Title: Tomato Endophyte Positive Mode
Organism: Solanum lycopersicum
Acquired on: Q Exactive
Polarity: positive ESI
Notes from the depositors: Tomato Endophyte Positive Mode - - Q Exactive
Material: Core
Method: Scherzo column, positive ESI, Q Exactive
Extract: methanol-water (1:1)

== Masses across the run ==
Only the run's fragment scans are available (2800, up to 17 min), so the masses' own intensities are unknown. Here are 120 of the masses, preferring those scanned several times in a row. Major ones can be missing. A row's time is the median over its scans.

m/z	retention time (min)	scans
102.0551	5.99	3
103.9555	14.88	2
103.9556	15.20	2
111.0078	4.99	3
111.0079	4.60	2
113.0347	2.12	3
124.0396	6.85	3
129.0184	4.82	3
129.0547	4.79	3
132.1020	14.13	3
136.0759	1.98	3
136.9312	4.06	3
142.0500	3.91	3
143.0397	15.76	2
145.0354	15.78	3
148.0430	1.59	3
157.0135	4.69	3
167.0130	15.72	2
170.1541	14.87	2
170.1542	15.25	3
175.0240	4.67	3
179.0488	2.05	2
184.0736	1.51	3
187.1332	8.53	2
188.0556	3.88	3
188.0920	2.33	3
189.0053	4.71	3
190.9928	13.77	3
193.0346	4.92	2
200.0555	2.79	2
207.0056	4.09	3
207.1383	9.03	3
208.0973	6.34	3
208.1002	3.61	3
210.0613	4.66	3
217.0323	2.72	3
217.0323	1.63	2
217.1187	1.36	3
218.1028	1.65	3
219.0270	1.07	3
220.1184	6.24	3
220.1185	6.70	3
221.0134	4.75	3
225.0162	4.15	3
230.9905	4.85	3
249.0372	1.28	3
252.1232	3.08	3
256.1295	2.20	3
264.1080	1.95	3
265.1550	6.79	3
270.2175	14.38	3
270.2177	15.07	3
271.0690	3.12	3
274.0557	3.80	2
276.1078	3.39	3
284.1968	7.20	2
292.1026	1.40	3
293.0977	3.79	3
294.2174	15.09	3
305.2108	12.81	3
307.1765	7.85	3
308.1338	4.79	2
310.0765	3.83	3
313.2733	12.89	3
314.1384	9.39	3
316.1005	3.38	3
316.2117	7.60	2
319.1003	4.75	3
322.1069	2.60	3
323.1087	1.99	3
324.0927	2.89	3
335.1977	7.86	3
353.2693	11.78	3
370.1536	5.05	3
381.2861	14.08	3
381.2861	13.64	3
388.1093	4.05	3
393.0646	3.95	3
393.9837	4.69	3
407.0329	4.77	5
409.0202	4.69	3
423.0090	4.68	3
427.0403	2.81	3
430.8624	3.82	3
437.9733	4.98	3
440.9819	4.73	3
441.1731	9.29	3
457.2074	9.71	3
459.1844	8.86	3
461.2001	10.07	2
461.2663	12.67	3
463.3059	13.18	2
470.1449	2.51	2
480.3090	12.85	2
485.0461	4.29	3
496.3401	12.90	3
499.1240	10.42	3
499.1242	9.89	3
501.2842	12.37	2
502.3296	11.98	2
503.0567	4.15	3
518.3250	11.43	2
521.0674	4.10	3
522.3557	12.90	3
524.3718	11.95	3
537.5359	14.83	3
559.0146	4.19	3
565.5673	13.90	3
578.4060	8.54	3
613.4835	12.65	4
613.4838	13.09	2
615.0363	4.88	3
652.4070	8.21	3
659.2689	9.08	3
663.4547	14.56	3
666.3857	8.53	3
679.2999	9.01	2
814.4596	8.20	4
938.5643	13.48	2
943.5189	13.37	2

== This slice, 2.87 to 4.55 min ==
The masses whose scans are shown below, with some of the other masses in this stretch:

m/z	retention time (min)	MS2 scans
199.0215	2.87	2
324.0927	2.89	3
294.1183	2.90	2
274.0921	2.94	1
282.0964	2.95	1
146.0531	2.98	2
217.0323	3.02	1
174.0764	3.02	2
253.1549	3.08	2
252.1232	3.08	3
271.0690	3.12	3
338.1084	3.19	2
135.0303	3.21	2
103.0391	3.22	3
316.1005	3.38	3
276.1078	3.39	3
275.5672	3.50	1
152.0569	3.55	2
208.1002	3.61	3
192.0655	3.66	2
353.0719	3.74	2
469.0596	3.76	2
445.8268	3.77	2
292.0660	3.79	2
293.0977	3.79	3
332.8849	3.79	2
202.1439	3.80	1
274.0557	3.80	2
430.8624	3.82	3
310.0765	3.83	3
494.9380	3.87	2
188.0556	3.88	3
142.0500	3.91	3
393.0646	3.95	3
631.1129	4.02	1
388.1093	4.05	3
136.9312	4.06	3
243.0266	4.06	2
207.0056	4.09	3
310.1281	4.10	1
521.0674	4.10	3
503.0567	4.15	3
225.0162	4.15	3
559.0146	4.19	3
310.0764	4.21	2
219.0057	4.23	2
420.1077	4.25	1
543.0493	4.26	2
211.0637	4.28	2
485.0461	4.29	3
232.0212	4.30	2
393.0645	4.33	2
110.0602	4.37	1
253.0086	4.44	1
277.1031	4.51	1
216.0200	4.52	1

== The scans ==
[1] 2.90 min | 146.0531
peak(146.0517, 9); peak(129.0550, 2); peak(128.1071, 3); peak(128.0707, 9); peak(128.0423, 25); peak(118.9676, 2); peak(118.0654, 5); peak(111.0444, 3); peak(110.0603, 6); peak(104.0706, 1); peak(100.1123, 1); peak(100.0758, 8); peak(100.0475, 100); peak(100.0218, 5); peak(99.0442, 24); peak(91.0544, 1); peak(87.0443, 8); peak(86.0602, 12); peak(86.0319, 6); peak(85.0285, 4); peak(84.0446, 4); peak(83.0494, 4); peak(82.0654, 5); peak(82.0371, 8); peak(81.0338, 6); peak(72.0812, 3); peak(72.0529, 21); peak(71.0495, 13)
Composition C6H9O4+; not identified further. The selected precursor is its M+1 isotope peak.

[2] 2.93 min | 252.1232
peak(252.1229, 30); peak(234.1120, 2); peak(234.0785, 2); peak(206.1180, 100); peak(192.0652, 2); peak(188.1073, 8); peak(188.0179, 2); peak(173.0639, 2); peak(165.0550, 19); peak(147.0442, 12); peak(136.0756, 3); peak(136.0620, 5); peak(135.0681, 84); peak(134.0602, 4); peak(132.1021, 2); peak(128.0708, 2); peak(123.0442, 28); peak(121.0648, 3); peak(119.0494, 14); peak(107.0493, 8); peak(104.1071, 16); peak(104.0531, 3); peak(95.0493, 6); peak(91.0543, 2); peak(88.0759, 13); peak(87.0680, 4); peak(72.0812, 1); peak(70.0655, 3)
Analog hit: a known compound | CC(CO)NC(Cc1ccc(O)cc1)C(=O)O | [M+H]+ | delta +12.0000 | +C. Formula C13H17NO4, [M+H]+. The formula is firmer than the structure.
Annotated peaks: 88.0759 = C4H10NO+; 91.0543 = C7H7+; 119.0494 = C8H7O+; 121.0648 = C8H9O+; 123.0442 = C7H7O2+; 135.0681 = C8H9NO+•; 136.0756 = C8H10NO+; 147.0442 = C9H7O2+; 165.0550 = C9H9O3+; 188.1073 = C12H14NO+; 206.1180 = C12H16NO2+; 234.1120 = C13H16NO3+; 252.1229 = C13H18NO4+ (precursor)

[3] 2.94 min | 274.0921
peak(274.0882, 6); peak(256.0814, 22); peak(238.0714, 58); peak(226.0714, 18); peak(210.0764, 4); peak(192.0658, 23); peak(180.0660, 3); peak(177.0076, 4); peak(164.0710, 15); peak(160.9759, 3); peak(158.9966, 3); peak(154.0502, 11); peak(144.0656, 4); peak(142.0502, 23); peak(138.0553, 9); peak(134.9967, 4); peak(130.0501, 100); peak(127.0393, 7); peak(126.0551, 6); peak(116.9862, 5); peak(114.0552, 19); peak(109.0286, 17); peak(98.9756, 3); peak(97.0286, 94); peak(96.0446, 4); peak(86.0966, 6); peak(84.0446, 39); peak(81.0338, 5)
Composition C11H16NO7+; not identified further. Class: Carboxylic acids and derivatives.
Annotated peaks: 81.0338 = C5H5O+; 84.0446 = C4H6NO+; 86.0966 = C5H12N+; 97.0286 = C5H5O2+; 109.0286 = C6H5O2+; 114.0552 = C5H8NO2+; 126.0551 = C6H8NO2+; 127.0393 = C6H7O3+; 130.0501 = C5H8NO3+; 138.0553 = C7H8NO2+; 142.0502 = C6H8NO3+; 154.0502 = C7H8NO3+; 164.0710 = C9H10NO2+; 192.0658 = C10H10NO3+; 226.0714 = C10H12NO5+; 238.0714 = C11H12NO5+; 256.0814 = C11H14NO6+
Structure candidates for C11H17NO8 [M+H-H2O]+, most likely first: N-Fructosyl pyroglutamate, O=C(O)C1CCC(=O)N1CC1(O)OC(CO)C(O)C1O 0.12; O=C(O)C1CCC(=O)N1CC1(O)OCC(O)C(O)C1O 0.07; O=C(CN1C(=O)CCC1C(=O)O)C(O)C(O)C(O)CO 0.04; not listed 0.77

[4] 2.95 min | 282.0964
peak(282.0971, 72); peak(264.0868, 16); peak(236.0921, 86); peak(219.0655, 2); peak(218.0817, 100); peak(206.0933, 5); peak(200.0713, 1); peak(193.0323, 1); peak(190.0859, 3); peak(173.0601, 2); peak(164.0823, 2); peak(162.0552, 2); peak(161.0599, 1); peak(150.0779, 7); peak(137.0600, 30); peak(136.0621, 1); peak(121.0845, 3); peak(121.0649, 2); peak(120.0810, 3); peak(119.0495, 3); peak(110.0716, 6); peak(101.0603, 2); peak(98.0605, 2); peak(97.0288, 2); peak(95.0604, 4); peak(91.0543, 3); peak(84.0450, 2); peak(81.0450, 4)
C13H16NO6+; most likely C13H15NO6 as [M+H]+. No structure assigned.
Annotated peaks: 137.0600 = C8H9O2+; 218.0817 = C12H12NO3+; 236.0921 = C12H14NO4+; 264.0868 = C13H14NO5+; 282.0971 = C13H16NO6+ (precursor)
Structure candidates for C13H15NO6 [M+H]+, most likely first: O=C(O)CCC(=NCCc1ccc(O)c(O)c1)C(=O)O (in silico) 0.09; O=C(O)C(Cc1ccc(O)c(O)c1)N1CC(O)CC1=O 0.08; O=C(CCC(=O)C(=O)O)NCCc1ccc(O)c(O)c1 (in silico) 0.04; C=CC1=C(C=CO)C(=O)N(C(CCC(=O)O)C(=O)O)C1 0.03; not listed 0.76

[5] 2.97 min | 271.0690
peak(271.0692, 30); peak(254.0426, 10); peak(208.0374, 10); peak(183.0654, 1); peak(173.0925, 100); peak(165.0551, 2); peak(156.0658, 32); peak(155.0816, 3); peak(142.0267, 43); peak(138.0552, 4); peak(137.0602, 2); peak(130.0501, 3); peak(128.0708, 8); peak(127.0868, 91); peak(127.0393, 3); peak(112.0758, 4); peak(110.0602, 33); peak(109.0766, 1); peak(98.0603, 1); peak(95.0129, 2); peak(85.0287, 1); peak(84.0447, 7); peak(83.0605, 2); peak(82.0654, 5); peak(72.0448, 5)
Composition C7H16N2O7P+; not identified further. Class: Carboxylic acids and derivatives.
Annotated peaks: 72.0448 = C3H6NO+; 82.0654 = C5H8N+; 84.0447 = C4H6NO+; 110.0602 = C6H8NO+; 127.0868 = C6H11N2O+; 128.0708 = C6H10NO2+; 138.0552 = C7H8NO2+; 142.0267 = C2H9NO4P+; 173.0925 = C7H13N2O3+; 208.0374 = C6H11NO5P+; 254.0426 = C7H13NO7P+; 271.0692 = C7H16N2O7P+ (precursor)

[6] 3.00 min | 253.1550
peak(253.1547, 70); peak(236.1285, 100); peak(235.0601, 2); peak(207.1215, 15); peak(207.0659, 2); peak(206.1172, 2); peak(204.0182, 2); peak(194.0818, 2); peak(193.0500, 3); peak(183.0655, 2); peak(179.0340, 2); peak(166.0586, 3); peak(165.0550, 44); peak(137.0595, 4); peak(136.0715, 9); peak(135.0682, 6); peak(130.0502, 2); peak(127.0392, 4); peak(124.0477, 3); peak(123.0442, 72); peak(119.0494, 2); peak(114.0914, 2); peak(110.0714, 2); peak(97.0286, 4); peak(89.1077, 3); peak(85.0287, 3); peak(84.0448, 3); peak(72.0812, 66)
Likely N-(4-aminobutyl)-3-(3,4-dihydroxyphenyl)propanimidic acid, NCCCCNC(=O)CCc1ccc(O)c(O)c1 (C13H20N2O3, [M+H]+). Class: Phenols.
Annotated peaks: 72.0812 = C4H10N+; 123.0442 = C7H7O2+; 165.0550 = C9H9O3+; 236.1285 = C13H18NO3+; 253.1547 = C13H21N2O3+ (precursor)
Structure candidates for C13H20N2O3 [M+H]+, most likely first: N-(4-aminobutyl)-3-(3,4-dihydroxyphenyl)propanimidic acid, NCCCCNC(=O)CCc1ccc(O)c(O)c1 0.75; not listed 0.25

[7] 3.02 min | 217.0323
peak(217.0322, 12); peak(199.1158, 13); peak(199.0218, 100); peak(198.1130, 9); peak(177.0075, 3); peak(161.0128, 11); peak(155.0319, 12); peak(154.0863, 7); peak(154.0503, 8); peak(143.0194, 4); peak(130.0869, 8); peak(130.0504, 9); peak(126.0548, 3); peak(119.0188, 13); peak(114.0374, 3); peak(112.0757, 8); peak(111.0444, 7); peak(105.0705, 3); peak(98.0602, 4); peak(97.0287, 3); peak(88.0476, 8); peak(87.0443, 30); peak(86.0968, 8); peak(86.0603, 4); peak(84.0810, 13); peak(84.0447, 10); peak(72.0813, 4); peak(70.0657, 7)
Precursor loses H2O to 199.0218. Small ions: 87.0443 C4H7O2+.

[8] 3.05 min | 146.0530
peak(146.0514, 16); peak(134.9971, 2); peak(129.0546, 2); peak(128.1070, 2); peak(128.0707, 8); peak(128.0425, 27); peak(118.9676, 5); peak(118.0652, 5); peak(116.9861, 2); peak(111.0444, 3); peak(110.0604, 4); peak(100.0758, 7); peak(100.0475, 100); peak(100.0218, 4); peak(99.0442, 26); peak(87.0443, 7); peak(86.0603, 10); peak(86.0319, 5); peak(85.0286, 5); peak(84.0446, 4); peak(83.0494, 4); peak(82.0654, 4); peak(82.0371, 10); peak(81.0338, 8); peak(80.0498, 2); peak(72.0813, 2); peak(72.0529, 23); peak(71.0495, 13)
Composition C6H9O4+; not identified further. The selected precursor is its M+1 isotope peak.

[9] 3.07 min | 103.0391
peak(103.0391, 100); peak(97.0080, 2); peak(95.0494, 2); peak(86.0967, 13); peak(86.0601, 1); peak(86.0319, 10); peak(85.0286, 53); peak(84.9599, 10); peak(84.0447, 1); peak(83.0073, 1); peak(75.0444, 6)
Precursor loses H2O to 85.0286, CO to 75.0444. Small ions: 85.0286 C4H5O2+, 75.0444 C3H7O2+.

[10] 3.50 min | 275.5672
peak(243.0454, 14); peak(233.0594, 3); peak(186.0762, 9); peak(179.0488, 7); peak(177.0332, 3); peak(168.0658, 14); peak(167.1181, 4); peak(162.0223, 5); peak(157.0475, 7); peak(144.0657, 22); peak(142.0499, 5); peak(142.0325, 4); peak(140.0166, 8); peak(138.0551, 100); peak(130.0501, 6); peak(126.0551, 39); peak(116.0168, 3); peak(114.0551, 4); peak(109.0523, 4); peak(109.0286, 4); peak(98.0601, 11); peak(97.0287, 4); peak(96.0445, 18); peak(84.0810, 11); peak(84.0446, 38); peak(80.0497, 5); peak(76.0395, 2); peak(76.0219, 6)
Unassigned.

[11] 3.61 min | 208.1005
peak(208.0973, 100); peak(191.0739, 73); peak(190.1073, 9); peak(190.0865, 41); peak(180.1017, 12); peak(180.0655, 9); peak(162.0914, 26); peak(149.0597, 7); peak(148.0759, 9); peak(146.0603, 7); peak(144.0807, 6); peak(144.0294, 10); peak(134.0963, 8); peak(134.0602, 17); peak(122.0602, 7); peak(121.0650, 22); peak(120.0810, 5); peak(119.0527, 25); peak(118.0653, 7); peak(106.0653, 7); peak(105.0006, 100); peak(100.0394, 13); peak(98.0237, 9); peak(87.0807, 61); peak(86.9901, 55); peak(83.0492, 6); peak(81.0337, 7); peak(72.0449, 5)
Precursor loses NH3 to 191.0739. Formula candidates: C8H18NO3S+, score 0.93. Top candidate: [M+H]+ of C8H17NO3S. Assuming C8H18NO3S+: assigned product ions: 191.0739 C8H15O3S+, 122.0602 C7H8NO+, 121.0650 C8H9O+, 120.0810 C8H10N+, 119.0527 C5H11OS+, 118.0653 C8H8N+, 106.0653 C7H8N+, 105.0006 C3H5O2S+, 100.0394 C4H6NO2+, 98.0237 C4H4NO2+, 87.0807 C5H11O+, 86.9901 C3H3OS+, 83.0492 C5H7O+, 81.0337 C5H5O+, 72.0449 C3H6NO+.

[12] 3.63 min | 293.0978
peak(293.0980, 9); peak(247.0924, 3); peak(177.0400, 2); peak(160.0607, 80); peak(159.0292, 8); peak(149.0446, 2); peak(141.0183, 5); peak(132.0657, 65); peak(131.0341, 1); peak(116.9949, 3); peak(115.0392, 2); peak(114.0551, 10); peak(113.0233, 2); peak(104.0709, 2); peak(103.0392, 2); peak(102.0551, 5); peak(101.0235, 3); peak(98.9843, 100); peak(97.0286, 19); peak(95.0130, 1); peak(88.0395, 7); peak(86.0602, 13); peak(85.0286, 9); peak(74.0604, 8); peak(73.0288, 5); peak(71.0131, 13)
Composition C10H17N2O8+; not identified further. Class: Carboxylic acids and derivatives.
Annotated peaks: 71.0131 = C3H3O2+; 73.0288 = C3H5O2+; 74.0604 = C3H8NO+; 85.0286 = C4H5O2+; 86.0602 = C4H8NO+; 88.0395 = C3H6NO2+; 97.0286 = C5H5O2+; 102.0551 = C4H8NO2+; 114.0551 = C5H8NO2+; 132.0657 = C5H10NO3+; 141.0183 = C6H5O4+; 159.0292 = C6H7O5+; 160.0607 = C6H10NO4+; 293.0980 = C10H17N2O8+ (precursor)

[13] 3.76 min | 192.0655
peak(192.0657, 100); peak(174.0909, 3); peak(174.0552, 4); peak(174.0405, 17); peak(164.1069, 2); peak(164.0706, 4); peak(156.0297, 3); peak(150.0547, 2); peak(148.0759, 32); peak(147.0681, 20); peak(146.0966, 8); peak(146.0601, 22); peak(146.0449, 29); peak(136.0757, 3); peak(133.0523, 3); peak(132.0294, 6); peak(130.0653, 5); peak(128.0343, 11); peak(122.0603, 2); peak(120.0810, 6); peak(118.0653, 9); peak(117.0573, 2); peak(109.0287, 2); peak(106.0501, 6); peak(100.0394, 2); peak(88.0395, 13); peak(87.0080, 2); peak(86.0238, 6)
C10H10NO3+; most likely C10H9NO3 as [M+H]+. No structure assigned.
Annotated peaks: 86.0238 = C3H4NO2+; 87.0080 = C3H3O3+; 88.0395 = C3H6NO2+; 100.0394 = C4H6NO2+; 109.0287 = C6H5O2+; 118.0653 = C8H8N+; 120.0810 = C8H10N+; 122.0603 = C7H8NO+; 128.0343 = C5H6NO3+; 130.0653 = C9H8N+; 133.0523 = C8H7NO+•; 136.0757 = C8H10NO+; 146.0601 = C9H8NO+; 147.0681 = C9H9NO+•; 148.0759 = C9H10NO+; 150.0547 = C8H8NO2+; 164.0706 = C9H10NO2+; 174.0552 = C10H8NO2+; 192.0657 = C10H10NO3+ (precursor)

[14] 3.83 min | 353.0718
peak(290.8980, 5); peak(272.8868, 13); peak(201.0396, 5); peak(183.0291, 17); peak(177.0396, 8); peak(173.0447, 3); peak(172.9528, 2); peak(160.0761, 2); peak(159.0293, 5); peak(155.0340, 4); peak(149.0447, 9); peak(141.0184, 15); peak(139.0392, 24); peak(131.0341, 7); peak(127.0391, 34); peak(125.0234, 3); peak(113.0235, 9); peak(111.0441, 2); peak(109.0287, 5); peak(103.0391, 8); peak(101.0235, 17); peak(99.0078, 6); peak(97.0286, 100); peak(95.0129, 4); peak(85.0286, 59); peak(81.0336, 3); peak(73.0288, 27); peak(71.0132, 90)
C12H17O12+; most likely C12H16O12 as [M+H]+. No structure assigned.
Annotated peaks: 71.0132 = C3H3O2+; 73.0288 = C3H5O2+; 85.0286 = C4H5O2+; 95.0129 = C5H3O2+; 97.0286 = C5H5O2+; 99.0078 = C4H3O3+; 101.0235 = C4H5O3+; 103.0391 = C4H7O3+; 109.0287 = C6H5O2+; 113.0235 = C5H5O3+; 127.0391 = C6H7O3+; 131.0341 = C5H7O4+; 139.0392 = C7H7O3+; 141.0184 = C6H5O4+; 149.0447 = C5H9O5+; 159.0293 = C6H7O5+; 177.0396 = C6H9O6+; 183.0291 = C8H7O5+; 201.0396 = C8H9O6+
Structure candidates, most likely first: Digalacturonate, O=C(O)C1OC(OC2C(C(=O)O)OC(O)C(O)C2O)C(O)C(O)C1O as [M+H-H2O]+ 0.11; O=C1OC(CO)C(=O)OC(CO)C(=O)OC(CO)C(=O)OC1CO as [M+H]+ 0.09; O=CC(O)C(O)C(O)C(O)C(=O)OC(C=O)C(O)C(O)C(O)C(=O)O as [M+H-H2O]+ 0.06; O=C1OC(CO)(C(=O)C(O)CO)C(=O)OC(CO)C(=O)OC1CO as [M+H]+ 0.04; not listed 0.70

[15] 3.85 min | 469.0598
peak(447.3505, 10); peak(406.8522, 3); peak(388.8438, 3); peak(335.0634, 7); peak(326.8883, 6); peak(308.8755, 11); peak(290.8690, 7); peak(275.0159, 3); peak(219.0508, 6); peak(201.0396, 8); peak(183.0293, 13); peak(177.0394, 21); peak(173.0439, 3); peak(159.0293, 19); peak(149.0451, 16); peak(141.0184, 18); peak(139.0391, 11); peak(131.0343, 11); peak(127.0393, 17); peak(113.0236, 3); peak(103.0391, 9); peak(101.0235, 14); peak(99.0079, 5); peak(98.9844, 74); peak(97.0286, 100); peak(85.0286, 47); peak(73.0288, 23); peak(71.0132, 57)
Small ions: 139.0391 C7H7O3+, 127.0393 C6H7O3+, 103.0391 C4H7O3+, 101.0235 C4H5O3+, 99.0079 C4H3O3+, 97.0286 C5H5O2+, 85.0286 C4H5O2+, 73.0288 C3H5O2+, 71.0132 C3H3O2+. Formula candidates: C12H22O17P+, score 0.27; C17H18NaO14+, score 0.12.

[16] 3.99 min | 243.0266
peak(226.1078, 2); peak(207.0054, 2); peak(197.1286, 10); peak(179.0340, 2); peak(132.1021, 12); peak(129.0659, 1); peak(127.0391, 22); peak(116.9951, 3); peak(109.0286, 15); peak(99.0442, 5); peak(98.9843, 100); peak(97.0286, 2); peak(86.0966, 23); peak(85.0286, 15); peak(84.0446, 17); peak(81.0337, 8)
Small ions: 109.0286 C6H5O2+, 99.0442 C5H7O2+, 85.0286 C4H5O2+, 84.0446 C4H6NO+, 81.0337 C5H5O+. Possible markers: 84.0446 (glutamate or glutamine fragment).

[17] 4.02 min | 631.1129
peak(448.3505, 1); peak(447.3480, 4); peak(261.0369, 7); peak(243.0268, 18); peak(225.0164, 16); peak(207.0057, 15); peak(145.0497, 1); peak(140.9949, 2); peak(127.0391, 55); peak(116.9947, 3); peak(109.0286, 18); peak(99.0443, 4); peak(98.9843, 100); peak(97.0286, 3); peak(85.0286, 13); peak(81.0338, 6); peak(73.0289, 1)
Small ions: 127.0391 C6H7O3+, 109.0286 C6H5O2+, 85.0286 C4H5O2+, 81.0338 C5H5O+. Formula candidates: C23H28NaO19+, score 0.48.

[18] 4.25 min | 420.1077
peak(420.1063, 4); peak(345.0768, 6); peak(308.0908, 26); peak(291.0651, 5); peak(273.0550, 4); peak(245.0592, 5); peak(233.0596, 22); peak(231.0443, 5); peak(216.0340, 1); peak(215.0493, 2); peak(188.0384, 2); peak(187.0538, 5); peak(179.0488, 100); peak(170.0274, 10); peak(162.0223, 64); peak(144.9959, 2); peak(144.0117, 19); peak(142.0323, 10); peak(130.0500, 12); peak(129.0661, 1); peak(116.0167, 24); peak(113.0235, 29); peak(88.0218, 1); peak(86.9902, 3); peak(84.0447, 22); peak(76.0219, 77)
C15H22N3O9S+; most likely C15H21N3O9S as [M+H]+. No structure assigned. Class: Carboxylic acids and derivatives.
Annotated peaks: 76.0219 = C2H6NS+; 84.0447 = C4H6NO+; 113.0235 = C5H5O3+; 116.0167 = C4H6NOS+; 130.0500 = C5H8NO3+; 142.0323 = C6H8NOS+; 144.0117 = C5H6NO2S+; 162.0223 = C5H8NO3S+; 170.0274 = C7H8NO2S+; 231.0443 = C8H11N2O4S+; 233.0596 = C8H13N2O4S+; 245.0592 = C9H13N2O4S+; 291.0651 = C10H15N2O6S+; 308.0908 = C10H18N3O6S+; 345.0768 = C13H17N2O7S+; 420.1063 = C15H22N3O9S+ (precursor)

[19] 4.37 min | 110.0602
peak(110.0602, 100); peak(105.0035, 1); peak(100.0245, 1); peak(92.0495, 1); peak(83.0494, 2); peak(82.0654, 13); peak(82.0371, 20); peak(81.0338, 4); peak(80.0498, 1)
C6H8NO+; most likely C6H7NO as [M+H]+. No structure assigned.

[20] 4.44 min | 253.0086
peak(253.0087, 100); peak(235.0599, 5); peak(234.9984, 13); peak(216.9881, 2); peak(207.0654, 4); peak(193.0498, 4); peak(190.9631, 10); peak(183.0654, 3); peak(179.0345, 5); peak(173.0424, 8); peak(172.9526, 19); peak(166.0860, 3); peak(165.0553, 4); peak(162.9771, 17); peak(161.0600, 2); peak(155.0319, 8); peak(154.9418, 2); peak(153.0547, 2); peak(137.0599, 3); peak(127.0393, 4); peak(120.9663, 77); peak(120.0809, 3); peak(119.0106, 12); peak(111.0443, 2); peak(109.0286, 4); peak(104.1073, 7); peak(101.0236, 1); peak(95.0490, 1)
C5H11NaO8P+; most likely C5H11O8P as [M+Na]+. No structure assigned.

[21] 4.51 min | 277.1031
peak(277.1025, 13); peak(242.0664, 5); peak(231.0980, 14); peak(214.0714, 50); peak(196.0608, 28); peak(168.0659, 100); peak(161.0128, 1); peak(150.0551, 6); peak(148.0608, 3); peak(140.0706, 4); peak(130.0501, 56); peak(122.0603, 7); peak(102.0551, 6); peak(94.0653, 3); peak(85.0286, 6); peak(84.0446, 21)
[M+H]+ of C10H16N2O7; probably 2-[(4-amino-1-carboxy-4-oxobutyl)amino]pentanedioic acid, NC(=O)CCC(NC(CCC(=O)O)C(=O)O)C(=O)O or a near isomer. Class: Carboxylic acids and derivatives.
Annotated peaks: 84.0446 = C4H6NO+; 85.0286 = C4H5O2+; 102.0551 = C4H8NO2+; 122.0603 = C7H8NO+; 130.0501 = C5H8NO3+; 140.0706 = C7H10NO2+; 150.0551 = C8H8NO2+; 168.0659 = C8H10NO3+; 196.0608 = C9H10NO4+; 214.0714 = C9H12NO5+; 231.0980 = C9H15N2O5+; 242.0664 = C10H12NO6+; 277.1025 = C10H17N2O7+ (precursor)
Structure candidates for C10H16N2O7 [M+H]+, most likely first: 2-[(4-amino-1-carboxy-4-oxobutyl)amino]pentanedioic acid, NC(=O)CCC(NC(CCC(=O)O)C(=O)O)C(=O)O 0.30; not listed 0.70

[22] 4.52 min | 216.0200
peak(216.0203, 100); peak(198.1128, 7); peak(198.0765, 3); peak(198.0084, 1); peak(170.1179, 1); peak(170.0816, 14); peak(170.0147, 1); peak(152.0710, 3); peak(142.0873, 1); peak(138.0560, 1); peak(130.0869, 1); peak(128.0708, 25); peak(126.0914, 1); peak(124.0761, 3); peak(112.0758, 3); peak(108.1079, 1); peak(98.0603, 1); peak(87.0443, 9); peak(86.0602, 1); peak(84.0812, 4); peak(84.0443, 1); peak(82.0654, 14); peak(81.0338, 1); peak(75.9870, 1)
Unassigned.

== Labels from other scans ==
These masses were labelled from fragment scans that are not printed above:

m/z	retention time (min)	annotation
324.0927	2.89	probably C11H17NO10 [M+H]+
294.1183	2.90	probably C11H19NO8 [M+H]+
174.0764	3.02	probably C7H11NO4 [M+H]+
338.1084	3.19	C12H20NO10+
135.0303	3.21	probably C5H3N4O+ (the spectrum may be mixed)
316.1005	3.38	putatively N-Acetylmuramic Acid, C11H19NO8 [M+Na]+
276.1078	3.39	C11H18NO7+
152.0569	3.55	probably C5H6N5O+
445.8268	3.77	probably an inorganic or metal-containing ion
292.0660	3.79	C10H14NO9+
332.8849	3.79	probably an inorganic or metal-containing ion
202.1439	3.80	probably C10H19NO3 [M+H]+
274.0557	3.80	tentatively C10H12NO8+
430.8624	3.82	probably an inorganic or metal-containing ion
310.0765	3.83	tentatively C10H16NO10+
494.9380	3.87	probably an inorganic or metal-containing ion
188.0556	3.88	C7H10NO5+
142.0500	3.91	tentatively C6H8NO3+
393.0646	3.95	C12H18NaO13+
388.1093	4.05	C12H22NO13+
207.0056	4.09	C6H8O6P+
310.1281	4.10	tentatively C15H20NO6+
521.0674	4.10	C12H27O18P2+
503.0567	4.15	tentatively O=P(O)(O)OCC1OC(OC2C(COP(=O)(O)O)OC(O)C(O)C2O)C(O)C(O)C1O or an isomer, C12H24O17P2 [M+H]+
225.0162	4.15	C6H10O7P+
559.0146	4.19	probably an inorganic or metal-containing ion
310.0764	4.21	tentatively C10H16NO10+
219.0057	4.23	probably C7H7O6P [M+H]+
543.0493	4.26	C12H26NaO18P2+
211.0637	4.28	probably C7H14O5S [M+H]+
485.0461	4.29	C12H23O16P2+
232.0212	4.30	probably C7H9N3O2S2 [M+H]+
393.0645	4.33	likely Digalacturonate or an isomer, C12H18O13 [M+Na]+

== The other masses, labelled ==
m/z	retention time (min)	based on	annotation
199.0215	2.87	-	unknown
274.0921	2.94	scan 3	C11H16NO7+
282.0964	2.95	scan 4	probably C13H15NO6 [M+H]+
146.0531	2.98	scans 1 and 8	perhaps an isotope peak of C6H9O4+
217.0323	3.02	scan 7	unknown
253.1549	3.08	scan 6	likely N-(4-aminobutyl)-3-(3,4-dihydroxyphenyl)propanimidic acid, C13H20N2O3 [M+H]+
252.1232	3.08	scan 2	probably C13H17NO4 [M+H]+
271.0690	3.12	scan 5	C7H16N2O7P+
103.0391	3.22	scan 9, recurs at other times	unknown (perhaps background, or a peak's tail)
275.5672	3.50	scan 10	unknown
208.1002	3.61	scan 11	unknown
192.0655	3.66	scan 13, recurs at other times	probably C10H9NO3 [M+H]+ (perhaps background, or a peak's tail)
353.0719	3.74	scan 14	probably C12H16O12 [M+H]+
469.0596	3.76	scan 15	unknown
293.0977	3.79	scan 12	C10H17N2O8+
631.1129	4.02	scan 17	unknown
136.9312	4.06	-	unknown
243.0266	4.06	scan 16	unknown
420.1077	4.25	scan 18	probably C15H21N3O9S [M+H]+
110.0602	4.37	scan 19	probably C6H7NO [M+H]+
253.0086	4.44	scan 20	probably C5H11O8P [M+Na]+
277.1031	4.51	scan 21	likely 2-[(4-amino-1-carboxy-4-oxobutyl)amino]pentanedioic acid or an isomer, C10H16N2O7 [M+H]+
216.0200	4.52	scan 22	unknown